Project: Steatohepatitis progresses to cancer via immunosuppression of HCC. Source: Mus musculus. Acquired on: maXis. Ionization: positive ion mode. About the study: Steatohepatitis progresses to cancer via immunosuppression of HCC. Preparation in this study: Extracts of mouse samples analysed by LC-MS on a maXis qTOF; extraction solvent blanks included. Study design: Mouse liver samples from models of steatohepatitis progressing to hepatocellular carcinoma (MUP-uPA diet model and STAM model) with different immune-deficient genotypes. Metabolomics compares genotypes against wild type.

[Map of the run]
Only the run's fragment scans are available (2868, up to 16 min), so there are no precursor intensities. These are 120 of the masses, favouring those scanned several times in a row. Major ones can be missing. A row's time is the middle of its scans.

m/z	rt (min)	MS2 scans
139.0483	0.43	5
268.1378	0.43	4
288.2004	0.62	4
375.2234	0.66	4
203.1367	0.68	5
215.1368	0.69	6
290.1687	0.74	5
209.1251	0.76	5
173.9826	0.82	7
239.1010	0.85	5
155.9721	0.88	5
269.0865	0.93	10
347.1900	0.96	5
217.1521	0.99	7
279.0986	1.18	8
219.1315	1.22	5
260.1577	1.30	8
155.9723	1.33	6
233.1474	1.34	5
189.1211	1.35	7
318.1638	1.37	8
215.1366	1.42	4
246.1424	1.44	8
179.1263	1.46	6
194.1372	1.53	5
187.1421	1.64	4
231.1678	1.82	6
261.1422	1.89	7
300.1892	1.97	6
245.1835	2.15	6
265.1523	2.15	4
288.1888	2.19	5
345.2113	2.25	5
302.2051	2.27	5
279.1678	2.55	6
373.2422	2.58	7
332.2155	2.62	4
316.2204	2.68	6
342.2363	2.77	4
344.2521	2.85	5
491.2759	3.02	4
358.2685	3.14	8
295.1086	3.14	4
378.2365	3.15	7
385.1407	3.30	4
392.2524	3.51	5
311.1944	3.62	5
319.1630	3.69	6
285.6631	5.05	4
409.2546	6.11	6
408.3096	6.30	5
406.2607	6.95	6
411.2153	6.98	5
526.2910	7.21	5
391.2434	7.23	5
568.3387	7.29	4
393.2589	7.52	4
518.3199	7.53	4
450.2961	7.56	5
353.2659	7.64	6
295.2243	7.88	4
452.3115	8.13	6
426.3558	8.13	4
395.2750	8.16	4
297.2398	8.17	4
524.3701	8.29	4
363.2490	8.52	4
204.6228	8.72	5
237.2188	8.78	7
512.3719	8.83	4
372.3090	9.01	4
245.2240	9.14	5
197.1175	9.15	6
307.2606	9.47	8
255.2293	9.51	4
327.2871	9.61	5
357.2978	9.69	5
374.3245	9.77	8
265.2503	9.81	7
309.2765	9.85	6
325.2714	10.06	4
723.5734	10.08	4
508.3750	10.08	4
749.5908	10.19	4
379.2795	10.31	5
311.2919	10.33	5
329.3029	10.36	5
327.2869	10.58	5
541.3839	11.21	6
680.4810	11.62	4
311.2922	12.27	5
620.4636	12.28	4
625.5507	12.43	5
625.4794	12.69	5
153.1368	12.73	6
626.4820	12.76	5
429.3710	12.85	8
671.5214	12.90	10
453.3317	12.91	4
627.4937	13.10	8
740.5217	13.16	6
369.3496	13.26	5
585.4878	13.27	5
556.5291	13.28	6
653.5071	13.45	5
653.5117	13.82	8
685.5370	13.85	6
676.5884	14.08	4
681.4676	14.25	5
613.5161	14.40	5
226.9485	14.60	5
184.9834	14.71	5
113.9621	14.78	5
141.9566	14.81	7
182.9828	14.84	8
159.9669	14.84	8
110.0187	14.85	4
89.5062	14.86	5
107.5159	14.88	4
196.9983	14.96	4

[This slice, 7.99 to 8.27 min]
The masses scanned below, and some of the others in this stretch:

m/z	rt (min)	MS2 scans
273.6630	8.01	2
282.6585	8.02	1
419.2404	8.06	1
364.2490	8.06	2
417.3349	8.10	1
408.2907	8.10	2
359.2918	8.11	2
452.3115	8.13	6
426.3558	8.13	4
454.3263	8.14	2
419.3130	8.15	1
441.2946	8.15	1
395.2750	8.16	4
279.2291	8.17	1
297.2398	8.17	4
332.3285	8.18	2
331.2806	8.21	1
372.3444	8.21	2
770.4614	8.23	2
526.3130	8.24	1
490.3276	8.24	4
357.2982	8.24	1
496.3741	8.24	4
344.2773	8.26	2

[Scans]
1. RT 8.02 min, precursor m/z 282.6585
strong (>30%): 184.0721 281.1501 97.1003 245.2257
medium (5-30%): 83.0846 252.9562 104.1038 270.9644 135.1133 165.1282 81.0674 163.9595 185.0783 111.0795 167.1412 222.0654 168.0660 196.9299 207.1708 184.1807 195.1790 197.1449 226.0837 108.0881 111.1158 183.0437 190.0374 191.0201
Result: Unknown.

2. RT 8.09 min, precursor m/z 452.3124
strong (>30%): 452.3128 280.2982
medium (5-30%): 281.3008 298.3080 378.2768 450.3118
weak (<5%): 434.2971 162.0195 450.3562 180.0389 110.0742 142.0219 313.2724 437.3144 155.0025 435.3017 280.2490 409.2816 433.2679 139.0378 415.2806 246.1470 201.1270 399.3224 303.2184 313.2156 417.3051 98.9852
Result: Probably LPE O-17:1, C22H46NO6P, as [M+H]+. Estimated probability 0.75.
Peak assignments: 452.3128 C22H47NO6P+ (precursor); 434.2971 C22H45NO5P+ (loss of H2O); 378.2768 C19H41NO4P+ (loss of C3H6O2); 313.2724 C19H37O3+; 298.3080 C19H40NO+; 280.2982 C19H38N+; 180.0389 C5H11NO4P+

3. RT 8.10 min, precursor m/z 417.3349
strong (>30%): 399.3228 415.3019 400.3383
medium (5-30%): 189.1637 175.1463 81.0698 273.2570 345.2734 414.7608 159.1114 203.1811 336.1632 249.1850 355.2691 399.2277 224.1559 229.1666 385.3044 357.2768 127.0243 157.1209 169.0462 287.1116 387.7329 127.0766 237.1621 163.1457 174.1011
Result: Composition C27H45O3+; not identified further.

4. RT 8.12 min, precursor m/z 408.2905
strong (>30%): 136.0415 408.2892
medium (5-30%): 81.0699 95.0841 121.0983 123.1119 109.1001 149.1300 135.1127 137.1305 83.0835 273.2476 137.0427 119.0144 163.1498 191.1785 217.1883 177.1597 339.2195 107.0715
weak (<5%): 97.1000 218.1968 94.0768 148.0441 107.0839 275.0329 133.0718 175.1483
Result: C24H42NO2S+; most likely C24H41NO2S as [M+H]+. No structure assigned. Estimated probability 0.90. Likely class: Prenol lipids. A better scan would help confirm this.
Possible structures for C24H41NO2S [M+H]+ (probability): COC(=O)C(N)CSCC=C(C)CCC=C(C)CCC=C(C)CCC=C(C)C, p=0.30; COC(=O)C(CS)NCC=C(C)CCC=C(C)CCC=C(C)CCC=C(C)C, p=0.03; COC(=O)C(N)CSC(C=C(C)CCC=C(C)C)CC=C(C)CCC=C(C)C, p=0.03; not listed, p=0.64
Peak assignments: 408.2892 C24H42NO2S+ (precursor); 191.1785 C14H23+; 149.1300 C11H17+; 137.1305 C10H17+; 136.0415 C4H10NO2S+; 119.0144 C4H7O2S+; 109.1001 C8H13+; 107.0839 C8H11+; 97.1000 C7H13+; 95.0841 C7H11+; 83.0835 C6H11+; 81.0699 C6H9+

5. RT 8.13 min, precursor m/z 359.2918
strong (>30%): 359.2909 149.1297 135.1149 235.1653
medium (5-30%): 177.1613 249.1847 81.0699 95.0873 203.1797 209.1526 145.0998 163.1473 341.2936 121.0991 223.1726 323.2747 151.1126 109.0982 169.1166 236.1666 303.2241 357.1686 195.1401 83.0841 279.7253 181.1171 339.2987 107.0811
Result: Composition C24H39O2+; not identified further.

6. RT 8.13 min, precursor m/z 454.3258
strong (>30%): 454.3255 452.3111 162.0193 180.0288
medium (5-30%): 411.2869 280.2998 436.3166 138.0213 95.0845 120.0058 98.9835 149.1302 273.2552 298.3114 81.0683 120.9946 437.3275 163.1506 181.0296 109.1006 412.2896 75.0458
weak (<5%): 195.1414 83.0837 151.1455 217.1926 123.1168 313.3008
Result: Neutral losses: H2O to 436.3166. Fragments with one fitting formula: 123.1168 C9H15+, 109.1006 C8H13+, 83.0837 C6H11+.

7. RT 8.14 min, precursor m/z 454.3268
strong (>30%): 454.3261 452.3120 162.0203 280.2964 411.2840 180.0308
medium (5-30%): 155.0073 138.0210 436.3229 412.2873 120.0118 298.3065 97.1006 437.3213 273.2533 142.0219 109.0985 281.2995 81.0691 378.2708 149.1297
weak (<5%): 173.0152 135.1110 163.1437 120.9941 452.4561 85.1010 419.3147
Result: Tentative formulas, best first: C22H49NO6P+, score 0.31. Fragments with one fitting formula: 97.1006 C7H13+.

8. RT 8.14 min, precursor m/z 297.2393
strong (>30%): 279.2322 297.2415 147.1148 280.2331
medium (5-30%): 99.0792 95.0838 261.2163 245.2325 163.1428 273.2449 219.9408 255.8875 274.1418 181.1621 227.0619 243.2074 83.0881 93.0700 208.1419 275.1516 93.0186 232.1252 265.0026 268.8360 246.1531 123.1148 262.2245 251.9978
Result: Ion formula probably C18H33O3+.

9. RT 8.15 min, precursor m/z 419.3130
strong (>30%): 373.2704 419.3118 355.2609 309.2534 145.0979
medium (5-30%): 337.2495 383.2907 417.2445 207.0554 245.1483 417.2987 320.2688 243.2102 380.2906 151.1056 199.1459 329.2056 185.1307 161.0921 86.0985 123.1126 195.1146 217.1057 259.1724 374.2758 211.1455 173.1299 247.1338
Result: Ion formula probably C26H43O4+. Estimated probability 0.82. Likely class: Steroids and steroid derivatives.
Peak assignments: 419.3118 C26H43O4+ (precursor); 383.2907 C26H39O2+ (loss of 2 H2O); 373.2704 C24H37O3+ (loss of C2H6O); 355.2609 C24H35O2+; 337.2495 C24H33O+; 309.2534 C23H33+; 243.2102 C18H27+; 211.1455 C16H19+; 199.1459 C15H19+; 195.1146 C15H15+; 185.1307 C14H17+; 173.1299 C13H17+

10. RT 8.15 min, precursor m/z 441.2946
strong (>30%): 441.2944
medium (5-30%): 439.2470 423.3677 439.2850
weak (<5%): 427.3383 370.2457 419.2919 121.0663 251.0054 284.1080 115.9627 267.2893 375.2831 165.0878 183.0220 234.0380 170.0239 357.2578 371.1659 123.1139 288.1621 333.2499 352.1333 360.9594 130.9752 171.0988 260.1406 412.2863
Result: Composition C26H42NaO4+; not identified further. This ion alone may not settle the call.

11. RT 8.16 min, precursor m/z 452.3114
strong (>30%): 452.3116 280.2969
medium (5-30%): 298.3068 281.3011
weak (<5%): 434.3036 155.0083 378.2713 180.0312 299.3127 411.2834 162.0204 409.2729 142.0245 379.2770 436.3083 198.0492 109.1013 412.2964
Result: A weak lead: LPE O-17:1, C22H46NO6P, [M+H]+. Estimated probability 0.62.
Peak assignments: 452.3116 C22H47NO6P+ (precursor); 411.2834 C20H44O6P+ (loss of C2H3N); 378.2713 C19H41NO4P+ (loss of C3H6O2); 298.3068 C19H40NO+; 280.2969 C19H38N+; 155.0083 C3H8O5P+

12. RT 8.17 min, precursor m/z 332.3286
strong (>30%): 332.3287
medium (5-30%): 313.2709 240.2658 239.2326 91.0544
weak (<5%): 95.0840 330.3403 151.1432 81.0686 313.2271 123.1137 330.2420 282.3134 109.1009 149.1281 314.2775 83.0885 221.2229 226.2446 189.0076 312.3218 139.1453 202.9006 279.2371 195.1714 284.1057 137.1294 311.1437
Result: Ion formula probably C23H42N+.

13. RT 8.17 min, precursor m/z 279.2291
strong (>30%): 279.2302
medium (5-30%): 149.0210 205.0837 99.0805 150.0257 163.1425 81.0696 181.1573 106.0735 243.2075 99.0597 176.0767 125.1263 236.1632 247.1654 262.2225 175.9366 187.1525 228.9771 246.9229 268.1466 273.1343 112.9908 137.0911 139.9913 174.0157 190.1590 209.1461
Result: Composition C18H31O2+; not identified further. A better scan would help confirm this.

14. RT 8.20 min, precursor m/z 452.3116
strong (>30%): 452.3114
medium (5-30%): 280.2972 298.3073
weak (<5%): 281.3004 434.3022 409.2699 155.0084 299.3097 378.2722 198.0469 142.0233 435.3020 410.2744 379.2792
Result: A weak lead: LPE O-17:1, C22H46NO6P, [M+H]+. Estimated probability 0.63.
Peak assignments: 452.3114 C22H47NO6P+ (precursor); 434.3022 C22H45NO5P+ (loss of H2O); 409.2699 C20H42O6P+ (loss of C2H5N); 378.2722 C19H41NO4P+ (loss of C3H6O2); 298.3073 C19H40NO+; 280.2972 C19H38N+; 155.0084 C3H8O5P+

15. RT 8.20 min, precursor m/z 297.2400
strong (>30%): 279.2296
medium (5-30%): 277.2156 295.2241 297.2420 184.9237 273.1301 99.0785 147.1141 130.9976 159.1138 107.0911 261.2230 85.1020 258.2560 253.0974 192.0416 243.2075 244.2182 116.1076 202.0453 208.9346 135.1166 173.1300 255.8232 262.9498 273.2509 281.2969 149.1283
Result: Composition C18H33O3+; not identified further. Some main peaks are unassigned, so the spectrum may be mixed.

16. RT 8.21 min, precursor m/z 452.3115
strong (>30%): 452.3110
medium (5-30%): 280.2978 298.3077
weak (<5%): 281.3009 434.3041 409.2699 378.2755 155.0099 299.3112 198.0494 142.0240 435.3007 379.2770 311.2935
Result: A weak lead: LPE O-17:1, C22H46NO6P, [M+H]+. Estimated probability 0.63.
Peak assignments: 452.3110 C22H47NO6P+ (precursor); 409.2699 C20H42O6P+ (loss of C2H5N); 378.2755 C19H41NO4P+ (loss of C3H6O2); 298.3077 C19H40NO+; 280.2978 C19H38N+; 198.0494 C5H13NO5P+

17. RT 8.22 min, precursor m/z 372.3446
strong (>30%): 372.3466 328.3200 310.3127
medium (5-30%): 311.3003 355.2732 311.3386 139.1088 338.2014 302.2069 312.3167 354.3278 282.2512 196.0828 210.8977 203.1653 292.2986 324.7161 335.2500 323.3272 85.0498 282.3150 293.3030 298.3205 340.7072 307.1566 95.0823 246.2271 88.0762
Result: Ion formula probably C22H46NO3+.

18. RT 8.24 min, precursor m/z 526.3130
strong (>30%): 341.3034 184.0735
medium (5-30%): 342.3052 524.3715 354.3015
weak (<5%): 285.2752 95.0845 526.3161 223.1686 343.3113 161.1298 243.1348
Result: A weak lead: LPS 18:0, C24H48NO9P, [M+H]+. Estimated probability 0.53.
Peak assignments: 341.3034 C21H41O3+; 285.2752 C18H37O2+

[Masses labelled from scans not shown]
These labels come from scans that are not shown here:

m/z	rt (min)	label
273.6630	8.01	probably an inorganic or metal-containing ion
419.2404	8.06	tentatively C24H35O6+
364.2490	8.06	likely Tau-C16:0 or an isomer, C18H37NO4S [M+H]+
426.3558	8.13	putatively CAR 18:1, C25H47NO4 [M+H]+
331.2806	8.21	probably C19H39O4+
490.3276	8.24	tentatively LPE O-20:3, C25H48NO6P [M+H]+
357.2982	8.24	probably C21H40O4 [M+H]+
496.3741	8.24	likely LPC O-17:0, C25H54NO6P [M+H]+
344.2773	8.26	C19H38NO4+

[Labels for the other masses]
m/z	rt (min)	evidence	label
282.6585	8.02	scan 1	unlabelled
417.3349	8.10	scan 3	probably C27H45O3+
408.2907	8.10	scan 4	probably C24H41NO2S [M+H]+
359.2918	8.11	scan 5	probably C24H39O2+
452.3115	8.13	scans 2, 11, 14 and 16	likely LPE O-17:1, C22H46NO6P [M+H]+
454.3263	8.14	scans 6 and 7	unlabelled
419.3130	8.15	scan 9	tentatively C26H43O4+
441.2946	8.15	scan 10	probably C26H42NaO4+
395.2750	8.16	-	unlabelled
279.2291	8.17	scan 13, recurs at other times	probably C18H31O2+ (perhaps background, or a peak's tail)
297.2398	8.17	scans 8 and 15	tentatively C18H33O3+
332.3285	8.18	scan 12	tentatively C23H42N+
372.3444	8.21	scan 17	tentatively C22H46NO3+
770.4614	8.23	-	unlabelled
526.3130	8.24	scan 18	tentatively LPS 18:0, C24H48NO9P [M+H]+